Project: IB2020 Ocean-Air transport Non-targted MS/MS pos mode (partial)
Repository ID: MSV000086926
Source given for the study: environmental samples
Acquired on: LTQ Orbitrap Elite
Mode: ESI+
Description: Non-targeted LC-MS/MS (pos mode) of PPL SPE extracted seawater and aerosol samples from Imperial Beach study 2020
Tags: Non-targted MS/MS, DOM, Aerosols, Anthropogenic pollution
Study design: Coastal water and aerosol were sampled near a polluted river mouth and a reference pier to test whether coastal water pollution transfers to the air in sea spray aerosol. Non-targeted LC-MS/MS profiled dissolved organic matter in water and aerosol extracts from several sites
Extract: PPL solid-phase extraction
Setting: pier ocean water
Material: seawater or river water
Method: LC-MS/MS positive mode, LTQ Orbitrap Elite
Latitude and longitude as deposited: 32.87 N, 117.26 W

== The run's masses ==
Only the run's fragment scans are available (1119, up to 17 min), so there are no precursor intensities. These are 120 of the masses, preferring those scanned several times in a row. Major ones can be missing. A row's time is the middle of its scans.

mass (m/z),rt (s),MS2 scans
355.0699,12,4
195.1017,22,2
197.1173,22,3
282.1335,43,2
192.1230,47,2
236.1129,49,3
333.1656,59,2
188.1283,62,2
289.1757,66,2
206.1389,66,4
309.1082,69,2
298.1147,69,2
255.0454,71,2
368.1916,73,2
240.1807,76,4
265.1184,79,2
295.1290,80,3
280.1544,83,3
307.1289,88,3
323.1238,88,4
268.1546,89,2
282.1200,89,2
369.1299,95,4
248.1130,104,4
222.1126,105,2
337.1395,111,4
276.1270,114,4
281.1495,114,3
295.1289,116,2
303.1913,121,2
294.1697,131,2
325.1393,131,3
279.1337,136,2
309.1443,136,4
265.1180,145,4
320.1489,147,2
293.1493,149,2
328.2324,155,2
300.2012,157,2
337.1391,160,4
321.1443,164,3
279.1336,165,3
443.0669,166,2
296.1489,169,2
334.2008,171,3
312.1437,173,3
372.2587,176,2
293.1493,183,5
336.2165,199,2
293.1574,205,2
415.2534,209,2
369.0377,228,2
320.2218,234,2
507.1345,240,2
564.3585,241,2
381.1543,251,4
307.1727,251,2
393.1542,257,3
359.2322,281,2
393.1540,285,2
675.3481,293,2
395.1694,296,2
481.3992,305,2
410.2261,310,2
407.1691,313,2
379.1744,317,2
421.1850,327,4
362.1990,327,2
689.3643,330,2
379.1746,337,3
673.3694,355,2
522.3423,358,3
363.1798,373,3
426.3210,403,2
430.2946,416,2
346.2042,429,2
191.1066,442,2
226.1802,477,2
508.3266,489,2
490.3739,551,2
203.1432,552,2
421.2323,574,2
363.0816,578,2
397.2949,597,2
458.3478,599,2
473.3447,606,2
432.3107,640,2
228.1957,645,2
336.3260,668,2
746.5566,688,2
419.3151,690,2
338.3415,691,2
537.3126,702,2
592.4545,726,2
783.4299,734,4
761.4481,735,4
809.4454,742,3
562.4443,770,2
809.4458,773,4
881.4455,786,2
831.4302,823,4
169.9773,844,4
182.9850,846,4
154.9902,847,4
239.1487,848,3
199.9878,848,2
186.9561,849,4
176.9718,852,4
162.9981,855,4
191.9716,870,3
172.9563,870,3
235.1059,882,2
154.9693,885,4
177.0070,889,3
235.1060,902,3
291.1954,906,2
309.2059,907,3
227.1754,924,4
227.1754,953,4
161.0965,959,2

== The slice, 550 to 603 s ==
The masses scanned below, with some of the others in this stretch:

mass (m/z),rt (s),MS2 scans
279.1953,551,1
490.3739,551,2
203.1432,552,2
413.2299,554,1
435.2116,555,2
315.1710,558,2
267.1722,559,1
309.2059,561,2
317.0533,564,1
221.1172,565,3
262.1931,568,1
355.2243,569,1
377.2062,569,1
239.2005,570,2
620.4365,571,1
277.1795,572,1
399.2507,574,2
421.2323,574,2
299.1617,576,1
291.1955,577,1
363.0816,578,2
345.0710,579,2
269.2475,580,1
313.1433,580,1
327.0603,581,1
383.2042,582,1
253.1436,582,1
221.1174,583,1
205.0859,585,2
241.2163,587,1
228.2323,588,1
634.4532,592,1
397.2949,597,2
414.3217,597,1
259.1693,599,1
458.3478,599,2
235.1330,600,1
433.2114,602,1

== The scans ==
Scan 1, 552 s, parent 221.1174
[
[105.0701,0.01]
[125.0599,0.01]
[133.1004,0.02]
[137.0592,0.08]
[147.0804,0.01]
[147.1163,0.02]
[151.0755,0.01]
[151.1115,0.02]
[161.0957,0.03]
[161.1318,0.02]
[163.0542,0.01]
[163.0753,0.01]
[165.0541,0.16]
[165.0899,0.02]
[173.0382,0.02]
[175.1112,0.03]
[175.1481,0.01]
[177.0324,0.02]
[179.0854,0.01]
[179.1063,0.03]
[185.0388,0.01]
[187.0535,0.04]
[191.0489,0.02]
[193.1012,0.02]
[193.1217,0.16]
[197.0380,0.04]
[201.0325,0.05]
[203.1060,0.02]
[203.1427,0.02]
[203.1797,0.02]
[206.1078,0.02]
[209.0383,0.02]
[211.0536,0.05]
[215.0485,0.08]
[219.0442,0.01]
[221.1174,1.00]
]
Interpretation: Ion formula C13H17O3+; adduct and structure open. (p = 1.00).
Peaks:
  105.0701 C8H9+
  125.0599 C7H9O2+
  133.1004 C10H13+
  137.0592 C8H9O2+
  147.0804 C10H11O+
  147.1163 C11H15+
  151.0755 C9H11O2+
  151.1115 C10H15O+
  161.0957 C11H13O+
  163.0753 C10H11O2+
  165.0541 C9H9O3+
  165.0899 C10H13O2+
  175.1112 C12H15O+
  179.1063 C11H15O2+
  193.1217 C12H17O2+
  203.1060 C13H15O2+
  221.1174 C13H17O3+ (precursor)

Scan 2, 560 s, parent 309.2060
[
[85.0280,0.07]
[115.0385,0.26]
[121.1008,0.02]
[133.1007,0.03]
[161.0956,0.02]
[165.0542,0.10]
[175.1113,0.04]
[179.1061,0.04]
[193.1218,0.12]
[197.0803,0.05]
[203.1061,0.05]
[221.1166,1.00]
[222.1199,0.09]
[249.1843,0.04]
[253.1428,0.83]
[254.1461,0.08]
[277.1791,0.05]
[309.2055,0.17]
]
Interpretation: Ion C18H29O4+, likely [M+H]+ of C18H28O4; structure open. (p = 0.95).
Peaks:
  85.0280 C4H5O2+
  115.0385 C5H7O3+
  165.0542 C9H9O3+
  175.1113 C12H15O+
  193.1218 C12H17O2+
  197.0803 C10H13O4+
  221.1166 C13H17O3+
  253.1428 C14H21O4+
  277.1791 C17H25O3+
  309.2055 C18H29O4+ (precursor)

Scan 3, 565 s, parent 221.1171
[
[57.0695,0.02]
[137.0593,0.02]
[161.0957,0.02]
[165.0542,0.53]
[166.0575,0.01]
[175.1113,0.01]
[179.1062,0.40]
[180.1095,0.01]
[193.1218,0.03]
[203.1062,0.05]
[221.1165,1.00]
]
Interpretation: Ion formula C13H17O3+; adduct and structure open. (p = 1.00).
Peaks:
  165.0542 C9H9O3+
  179.1062 C11H15O2+
  193.1218 C12H17O2+
  203.1062 C13H15O2+
  221.1165 C13H17O3+ (precursor)

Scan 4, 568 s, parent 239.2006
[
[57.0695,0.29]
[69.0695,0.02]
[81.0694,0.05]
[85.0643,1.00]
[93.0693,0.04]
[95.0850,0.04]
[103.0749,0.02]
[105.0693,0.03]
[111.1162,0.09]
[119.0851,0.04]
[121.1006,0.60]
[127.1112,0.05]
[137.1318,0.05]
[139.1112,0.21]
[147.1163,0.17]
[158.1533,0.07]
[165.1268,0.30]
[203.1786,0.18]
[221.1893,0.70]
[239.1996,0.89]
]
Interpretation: Ion formula C15H27O2+; adduct and structure open. (p = 1.00).
Peaks:
  57.0695 C4H9+
  81.0694 C6H9+
  85.0643 C5H9O+
  93.0693 C7H9+
  111.1162 C8H15+
  121.1006 C9H13+
  127.1112 C8H15O+
  137.1318 C10H17+
  139.1112 C9H15O+
  165.1268 C11H17O+
  203.1786 C15H23+
  221.1893 C15H25O+
  239.1996 C15H27O2+ (precursor)

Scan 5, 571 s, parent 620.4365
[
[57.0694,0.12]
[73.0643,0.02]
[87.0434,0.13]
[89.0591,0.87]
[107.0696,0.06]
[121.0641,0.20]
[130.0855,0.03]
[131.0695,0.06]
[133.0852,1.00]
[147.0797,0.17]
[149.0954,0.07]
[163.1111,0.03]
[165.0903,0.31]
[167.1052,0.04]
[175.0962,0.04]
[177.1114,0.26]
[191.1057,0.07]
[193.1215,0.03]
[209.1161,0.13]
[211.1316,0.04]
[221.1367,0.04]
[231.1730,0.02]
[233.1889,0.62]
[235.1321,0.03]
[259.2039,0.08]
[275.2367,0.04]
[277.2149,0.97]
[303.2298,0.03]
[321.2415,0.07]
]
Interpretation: Level 3: related to the [M+NH4]+ ion of Nonoxynol-9, CCCCCCCCCc1ccc(OCCOCCOCCOCCOCCOCCOCCOCCOCCO)cc1, with -CH2 (-14.0157 Da). 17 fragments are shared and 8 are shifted. Likely C32H58O10, observed as [M+NH4]+. Probably one CH2 fewer (demethylated form or lower homolog); the site is not known. The link is tentative.
Peaks:
  57.0694 C4H9+
  87.0434 C4H7O2+
  89.0591 C4H9O2+
  107.0696 C4H11O3+
  121.0641 C8H9O+
  131.0695 C6H11O3+
  133.0852 C6H13O3+
  147.0797 C10H11O+
  149.0954 C10H13O+
  163.1111 C11H15O+
  165.0903 C10H13O2+
  175.0962 C8H15O4+
  177.1114 C8H17O4+
  191.1057 C12H15O2+
  193.1215 C12H17O2+
  209.1161 C12H17O3+
  211.1316 C12H19O3+
  221.1367 C10H21O5+
  233.1889 C16H25O+
  259.2039 C18H27O+
  277.2149 C18H29O2+
  321.2415 C20H33O3+

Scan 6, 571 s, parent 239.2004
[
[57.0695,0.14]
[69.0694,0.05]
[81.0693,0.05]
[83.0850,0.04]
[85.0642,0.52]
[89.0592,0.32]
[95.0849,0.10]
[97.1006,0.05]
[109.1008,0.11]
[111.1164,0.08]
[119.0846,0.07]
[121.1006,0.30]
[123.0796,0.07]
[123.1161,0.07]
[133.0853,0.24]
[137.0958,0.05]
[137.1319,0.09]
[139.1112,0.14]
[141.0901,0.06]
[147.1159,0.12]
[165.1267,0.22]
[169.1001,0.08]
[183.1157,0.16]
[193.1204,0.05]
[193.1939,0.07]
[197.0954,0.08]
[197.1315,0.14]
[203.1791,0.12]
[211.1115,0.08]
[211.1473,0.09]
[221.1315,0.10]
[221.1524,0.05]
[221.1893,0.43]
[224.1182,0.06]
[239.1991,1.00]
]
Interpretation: Ion formula C15H27O2+; adduct and structure open. (p = 1.00).
Peaks:
  57.0695 C4H9+
  69.0694 C5H9+
  81.0693 C6H9+
  83.0850 C6H11+
  85.0642 C5H9O+
  95.0849 C7H11+
  97.1006 C7H13+
  109.1008 C8H13+
  111.1164 C8H15+
  119.0846 C9H11+
  121.1006 C9H13+
  123.0796 C8H11O+
  123.1161 C9H15+
  137.0958 C9H13O+
  137.1319 C10H17+
  139.1112 C9H15O+
  141.0901 C8H13O2+
  165.1267 C11H17O+
  193.1939 C14H25+
  203.1791 C15H23+
  221.1893 C15H25O+
  239.1991 C15H27O2+ (precursor)

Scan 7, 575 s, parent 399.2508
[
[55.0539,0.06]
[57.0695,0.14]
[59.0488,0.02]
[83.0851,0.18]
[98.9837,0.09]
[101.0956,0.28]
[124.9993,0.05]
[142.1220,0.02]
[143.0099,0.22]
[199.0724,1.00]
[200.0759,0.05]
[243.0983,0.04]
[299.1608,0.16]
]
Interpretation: Level 2: Tri(butoxyethyl)phosphate | C18H39O7P | [M+H]+ | CCCCOCCOP(=O)(OCCOCCCC)OCCOCCCC.
Peaks:
  57.0695 C4H9+
  59.0488 C3H7O+
  83.0851 C6H11+
  98.9837 H4O4P+
  101.0956 C6H13O+
  124.9993 C2H6O4P+
  143.0099 C2H8O5P+
  199.0724 C6H16O5P+
  243.0983 C8H20O6P+
  299.1608 C12H28O6P+

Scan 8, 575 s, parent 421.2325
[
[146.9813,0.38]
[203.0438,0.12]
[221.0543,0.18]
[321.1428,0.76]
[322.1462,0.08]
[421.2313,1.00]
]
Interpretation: Appears at about the same time as scan 7, and the two masses fit one molecule, C18H39O7P, as [M+H]+ there and [M+Na]+ here. The ion is then C18H39NaO7P+.
Possible structures for C18H39O7P [M+Na]+ (probability):
  0.17 Tri(butoxyethyl)phosphate, CCCCOCCOP(=O)(OCCOCCCC)OCCOCCCC
  0.83 other
Peaks:
  146.9813 C2H5NaO4P+
  203.0438 C6H13NaO4P+
  221.0543 C6H15NaO5P+
  321.1428 C12H27NaO6P+
  421.2313 C18H39NaO7P+ (precursor)

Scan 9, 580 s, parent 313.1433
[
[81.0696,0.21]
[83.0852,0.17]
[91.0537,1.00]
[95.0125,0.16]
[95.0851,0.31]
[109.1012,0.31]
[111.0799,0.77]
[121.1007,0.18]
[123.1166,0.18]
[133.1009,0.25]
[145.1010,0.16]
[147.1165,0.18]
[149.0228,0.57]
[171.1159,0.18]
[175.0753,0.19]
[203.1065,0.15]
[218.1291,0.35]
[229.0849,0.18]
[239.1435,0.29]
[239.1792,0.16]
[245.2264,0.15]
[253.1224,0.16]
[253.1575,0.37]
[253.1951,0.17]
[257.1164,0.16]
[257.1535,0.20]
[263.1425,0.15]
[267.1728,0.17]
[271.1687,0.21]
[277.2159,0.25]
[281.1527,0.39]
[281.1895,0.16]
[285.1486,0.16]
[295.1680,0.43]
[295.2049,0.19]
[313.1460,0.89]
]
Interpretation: Ion formula C19H21O4+; adduct and structure open. (p = 1.00).
Possible structures for C19H20O4 [M+H]+ (probability):
  0.16 Benzyl butyl phthalate, CCCCOC(=O)c1ccccc1C(=O)OCc1ccccc1
  0.84 other
Peaks:
  81.0696 C6H9+
  83.0852 C6H11+
  91.0537 C7H7+
  95.0125 C5H3O2+
  95.0851 C7H11+
  109.1012 C8H13+
  111.0799 C7H11O+
  121.1007 C9H13+
  123.1166 C9H15+
  133.1009 C10H13+
  145.1010 C11H13+
  147.1165 C11H15+
  149.0228 C8H5O3+
  171.1159 C13H15+
  175.0753 C11H11O2+
  203.1065 C13H15O2+
  218.1291 C14H18O2+•
  229.0849 C14H13O3+
  257.1164 C16H17O3+

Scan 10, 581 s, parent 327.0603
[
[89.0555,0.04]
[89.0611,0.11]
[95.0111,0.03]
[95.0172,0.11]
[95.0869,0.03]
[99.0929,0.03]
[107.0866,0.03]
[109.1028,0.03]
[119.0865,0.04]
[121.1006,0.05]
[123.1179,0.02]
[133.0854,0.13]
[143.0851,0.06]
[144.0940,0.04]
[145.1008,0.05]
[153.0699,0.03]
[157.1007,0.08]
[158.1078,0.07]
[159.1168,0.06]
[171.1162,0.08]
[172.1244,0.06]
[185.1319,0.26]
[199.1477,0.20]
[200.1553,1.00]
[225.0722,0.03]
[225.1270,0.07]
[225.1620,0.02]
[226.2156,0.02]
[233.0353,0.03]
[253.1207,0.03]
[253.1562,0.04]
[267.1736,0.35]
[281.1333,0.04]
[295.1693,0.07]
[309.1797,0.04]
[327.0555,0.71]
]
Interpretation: Low-mass fragments fit 171.1162 C13H15+, 133.0854 C6H13O3+, 121.1006 C9H13+.

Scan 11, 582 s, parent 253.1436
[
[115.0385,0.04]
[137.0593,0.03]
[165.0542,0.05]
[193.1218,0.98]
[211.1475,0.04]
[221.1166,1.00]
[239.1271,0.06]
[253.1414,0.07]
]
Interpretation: Ion C14H21O4+, likely [M+H]+ of C14H20O4; structure open. (p = 0.97).
Possible structures for C14H20O4 [M+H]+ (probability):
  0.09 COC(=O)CCC(=O)C1=C(C)C(=O)CCC1(C)C (in silico)
  0.07 COC(=O)C1(C)CC2C(=O)CC1(C)C(=O)C2(C)C
  0.84 other
Peaks:
  165.0542 C9H9O3+
  193.1218 C12H17O2+
  221.1166 C13H17O3+
  239.1271 C13H19O4+
  253.1414 C14H21O4+ (precursor)

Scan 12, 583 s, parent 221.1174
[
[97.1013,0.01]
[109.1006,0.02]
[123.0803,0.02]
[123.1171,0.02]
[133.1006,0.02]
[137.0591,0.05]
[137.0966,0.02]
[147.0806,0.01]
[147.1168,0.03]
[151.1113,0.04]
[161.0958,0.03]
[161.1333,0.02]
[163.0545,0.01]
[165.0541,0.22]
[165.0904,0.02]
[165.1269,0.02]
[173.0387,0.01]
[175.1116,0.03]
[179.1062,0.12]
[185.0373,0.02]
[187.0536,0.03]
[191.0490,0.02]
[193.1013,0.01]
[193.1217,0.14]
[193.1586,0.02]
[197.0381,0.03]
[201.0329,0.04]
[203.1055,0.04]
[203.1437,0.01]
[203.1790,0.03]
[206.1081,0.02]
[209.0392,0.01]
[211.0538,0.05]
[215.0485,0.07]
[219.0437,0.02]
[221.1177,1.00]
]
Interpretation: Ion formula C13H17O3+; adduct and structure open. (p = 1.00).
Peaks:
  97.1013 C7H13+
  109.1006 C8H13+
  123.0803 C8H11O+
  123.1171 C9H15+
  133.1006 C10H13+
  137.0591 C8H9O2+
  147.0806 C10H11O+
  147.1168 C11H15+
  151.1113 C10H15O+
  161.0958 C11H13O+
  165.0541 C9H9O3+
  165.0904 C10H13O2+
  165.1269 C11H17O+
  175.1116 C12H15O+
  179.1062 C11H15O2+
  193.1217 C12H17O2+
  203.1055 C13H15O2+
  221.1177 C13H17O3+ (precursor)

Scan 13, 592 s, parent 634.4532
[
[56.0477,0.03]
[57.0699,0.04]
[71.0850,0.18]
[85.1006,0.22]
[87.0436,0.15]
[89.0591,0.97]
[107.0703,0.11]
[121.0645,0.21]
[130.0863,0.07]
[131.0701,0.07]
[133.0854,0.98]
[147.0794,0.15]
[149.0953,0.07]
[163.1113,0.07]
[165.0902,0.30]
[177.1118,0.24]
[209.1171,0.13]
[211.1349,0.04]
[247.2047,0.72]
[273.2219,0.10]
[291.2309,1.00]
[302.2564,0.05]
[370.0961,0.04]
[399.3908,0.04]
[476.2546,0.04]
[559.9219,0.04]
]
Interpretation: Ion formula C33H64NO10+; adduct and structure open. (p = 1.00).
Peaks:
  57.0699 C4H9+
  71.0850 C5H11+
  85.1006 C6H13+
  87.0436 C4H7O2+
  89.0591 C4H9O2+
  107.0703 C4H11O3+
  121.0645 C8H9O+
  131.0701 C6H11O3+
  133.0854 C6H13O3+
  147.0794 C10H11O+
  149.0953 C10H13O+
  163.1113 C11H15O+
  165.0902 C10H13O2+
  177.1118 C8H17O4+
  209.1171 C12H17O3+
  247.2047 C17H27O+
  291.2309 C19H31O2+

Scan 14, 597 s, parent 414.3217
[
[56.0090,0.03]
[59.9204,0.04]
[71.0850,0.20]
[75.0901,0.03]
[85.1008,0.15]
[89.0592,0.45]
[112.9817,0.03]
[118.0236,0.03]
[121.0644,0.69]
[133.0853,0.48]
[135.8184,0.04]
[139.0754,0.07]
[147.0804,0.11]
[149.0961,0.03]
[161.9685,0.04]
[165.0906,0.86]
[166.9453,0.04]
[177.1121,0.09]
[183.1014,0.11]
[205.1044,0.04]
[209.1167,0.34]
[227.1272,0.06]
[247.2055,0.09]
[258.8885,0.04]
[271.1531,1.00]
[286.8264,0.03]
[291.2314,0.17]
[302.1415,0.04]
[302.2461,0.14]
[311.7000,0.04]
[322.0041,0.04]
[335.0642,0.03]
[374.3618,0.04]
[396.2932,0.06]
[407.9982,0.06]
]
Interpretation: Ion C23H44NO5+, likely [M+NH4]+ of C23H40O5; structure open. (p = 0.97).
Peaks:
  71.0850 C5H11+
  85.1008 C6H13+
  121.0644 C8H9O+
  139.0754 C8H11O2+
  147.0804 C10H11O+
  165.0906 C10H13O2+
  183.1014 C10H15O3+
  209.1167 C12H17O3+
  227.1272 C12H19O4+
  271.1531 C14H23O5+
  302.2461 C20H32NO+

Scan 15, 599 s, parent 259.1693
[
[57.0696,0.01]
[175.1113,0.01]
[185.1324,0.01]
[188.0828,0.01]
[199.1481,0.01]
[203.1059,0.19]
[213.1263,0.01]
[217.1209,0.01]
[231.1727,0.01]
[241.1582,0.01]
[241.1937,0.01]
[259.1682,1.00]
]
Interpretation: Ion formula C17H23O2+; adduct and structure open. (p = 0.99).
Peaks:
  203.1059 C13H15O2+
  231.1727 C16H23O+
  241.1582 C17H21O+
  259.1682 C17H23O2+ (precursor)

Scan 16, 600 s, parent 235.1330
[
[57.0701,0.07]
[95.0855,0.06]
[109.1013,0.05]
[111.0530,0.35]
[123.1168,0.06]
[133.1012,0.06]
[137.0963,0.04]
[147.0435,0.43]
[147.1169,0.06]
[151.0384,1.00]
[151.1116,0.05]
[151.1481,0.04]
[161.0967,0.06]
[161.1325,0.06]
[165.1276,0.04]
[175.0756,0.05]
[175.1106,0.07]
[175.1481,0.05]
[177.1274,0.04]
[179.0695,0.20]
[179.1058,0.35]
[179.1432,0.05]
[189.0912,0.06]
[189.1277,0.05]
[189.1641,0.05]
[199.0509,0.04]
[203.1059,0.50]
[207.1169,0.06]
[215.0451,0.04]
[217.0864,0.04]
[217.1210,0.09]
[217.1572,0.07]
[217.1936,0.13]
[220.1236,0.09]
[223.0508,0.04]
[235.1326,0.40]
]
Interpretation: Ion formula C14H19O3+; adduct and structure open. (p = 0.99).
Peaks:
  57.0701 C4H9+
  95.0855 C7H11+
  109.1013 C8H13+
  123.1168 C9H15+
  133.1012 C10H13+
  137.0963 C9H13O+
  147.0435 C9H7O2+
  147.1169 C11H15+
  151.0384 C8H7O3+
  151.1116 C10H15O+
  161.1325 C12H17+
  175.0756 C11H11O2+
  175.1106 C12H15O+
  179.0695 C10H11O3+
  179.1058 C11H15O2+
  179.1432 C12H19O+
  203.1059 C13H15O2+
  217.1210 C14H17O2+
  235.1326 C14H19O3+ (precursor)

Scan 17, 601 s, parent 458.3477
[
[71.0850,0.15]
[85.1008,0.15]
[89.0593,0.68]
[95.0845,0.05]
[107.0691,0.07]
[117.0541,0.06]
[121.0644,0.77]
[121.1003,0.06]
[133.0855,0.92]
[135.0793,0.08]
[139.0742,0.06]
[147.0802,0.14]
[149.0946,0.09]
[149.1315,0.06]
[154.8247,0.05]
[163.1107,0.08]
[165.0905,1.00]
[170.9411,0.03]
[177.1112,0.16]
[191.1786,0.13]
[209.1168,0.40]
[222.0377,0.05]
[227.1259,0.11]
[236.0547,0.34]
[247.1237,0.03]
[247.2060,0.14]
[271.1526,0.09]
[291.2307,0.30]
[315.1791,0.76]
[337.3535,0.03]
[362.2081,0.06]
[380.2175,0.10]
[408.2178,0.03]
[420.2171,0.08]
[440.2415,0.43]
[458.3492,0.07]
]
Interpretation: Ion formula C25H48NO6+; adduct and structure open. (p = 1.00).
Peaks:
  71.0850 C5H11+
  85.1008 C6H13+
  95.0845 C7H11+
  107.0691 C4H11O3+
  117.0541 C5H9O3+
  121.0644 C8H9O+
  121.1003 C9H13+
  135.0793 C9H11O+
  139.0742 C8H11O2+
  147.0802 C10H11O+
  149.0946 C10H13O+
  149.1315 C11H17+
  163.1107 C11H15O+
  165.0905 C10H13O2+
  191.1786 C14H23+
  209.1168 C12H17O3+
  227.1259 C12H19O4+
  271.1526 C14H23O5+
  315.1791 C16H27O6+
  458.3492 C25H48NO6+ (precursor)

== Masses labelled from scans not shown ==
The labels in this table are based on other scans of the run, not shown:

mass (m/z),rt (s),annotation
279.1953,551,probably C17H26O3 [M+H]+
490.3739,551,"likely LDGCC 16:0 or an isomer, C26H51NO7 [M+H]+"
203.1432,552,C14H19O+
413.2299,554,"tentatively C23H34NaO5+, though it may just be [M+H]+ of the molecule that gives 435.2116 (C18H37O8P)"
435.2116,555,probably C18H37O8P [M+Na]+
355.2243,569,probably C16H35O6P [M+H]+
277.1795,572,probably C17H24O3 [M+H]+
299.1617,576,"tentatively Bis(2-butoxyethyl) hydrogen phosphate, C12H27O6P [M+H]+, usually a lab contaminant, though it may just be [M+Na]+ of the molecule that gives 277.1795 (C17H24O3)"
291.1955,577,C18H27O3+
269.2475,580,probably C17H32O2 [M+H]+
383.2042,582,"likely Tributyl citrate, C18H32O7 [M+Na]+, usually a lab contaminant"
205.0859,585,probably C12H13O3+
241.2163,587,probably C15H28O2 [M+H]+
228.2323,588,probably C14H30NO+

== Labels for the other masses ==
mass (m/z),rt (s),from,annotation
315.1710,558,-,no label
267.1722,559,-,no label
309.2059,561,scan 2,probably C18H28O4 [M+H]+
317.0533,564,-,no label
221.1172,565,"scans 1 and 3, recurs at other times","C13H17O3+ (perhaps background, or a peak's tail)"
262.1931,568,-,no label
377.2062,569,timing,probably [M+Na]+ of the molecule that gives 355.2243 (C16H35O6P)
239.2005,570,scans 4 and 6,C15H27O2+
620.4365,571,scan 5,probably C32H58O10 [M+NH4]+
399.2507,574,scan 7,"putatively Tri(butoxyethyl)phosphate, C18H39O7P [M+H]+, usually a lab contaminant"
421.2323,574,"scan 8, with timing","probably [M+Na]+ of the molecule that gives 399.2507 (putatively Tri(butoxyethyl)phosphate), usually a lab contaminant"
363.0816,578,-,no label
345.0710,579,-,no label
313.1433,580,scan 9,C19H21O4+
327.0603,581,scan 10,no label
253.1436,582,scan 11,probably C14H20O4 [M+H]+
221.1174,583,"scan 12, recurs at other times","C13H17O3+ (perhaps background, or a peak's tail)"
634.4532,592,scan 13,C33H64NO10+
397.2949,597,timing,probably [M+H]+ of the molecule that gives 414.3217 (C23H40O5)
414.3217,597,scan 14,probably C23H40O5 [M+NH4]+
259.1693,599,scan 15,C17H23O2+
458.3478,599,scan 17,C25H48NO6+
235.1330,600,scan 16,C14H19O3+
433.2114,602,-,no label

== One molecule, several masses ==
- At 569 s, 2 masses probably come from one molecule, C16H35O6P: 355.2243 [M+H]+ and 377.2062 [M+Na]+.
- At 574 s, 2 masses probably come from one molecule, putatively Tri(butoxyethyl)phosphate (C18H39O7P), usually a lab contaminant: 399.2507 [M+H]+ and 421.2323 [M+Na]+.
- At 597 s, 2 masses probably come from one molecule, C23H40O5: 414.3217 [M+NH4]+ and 397.2949 [M+H]+.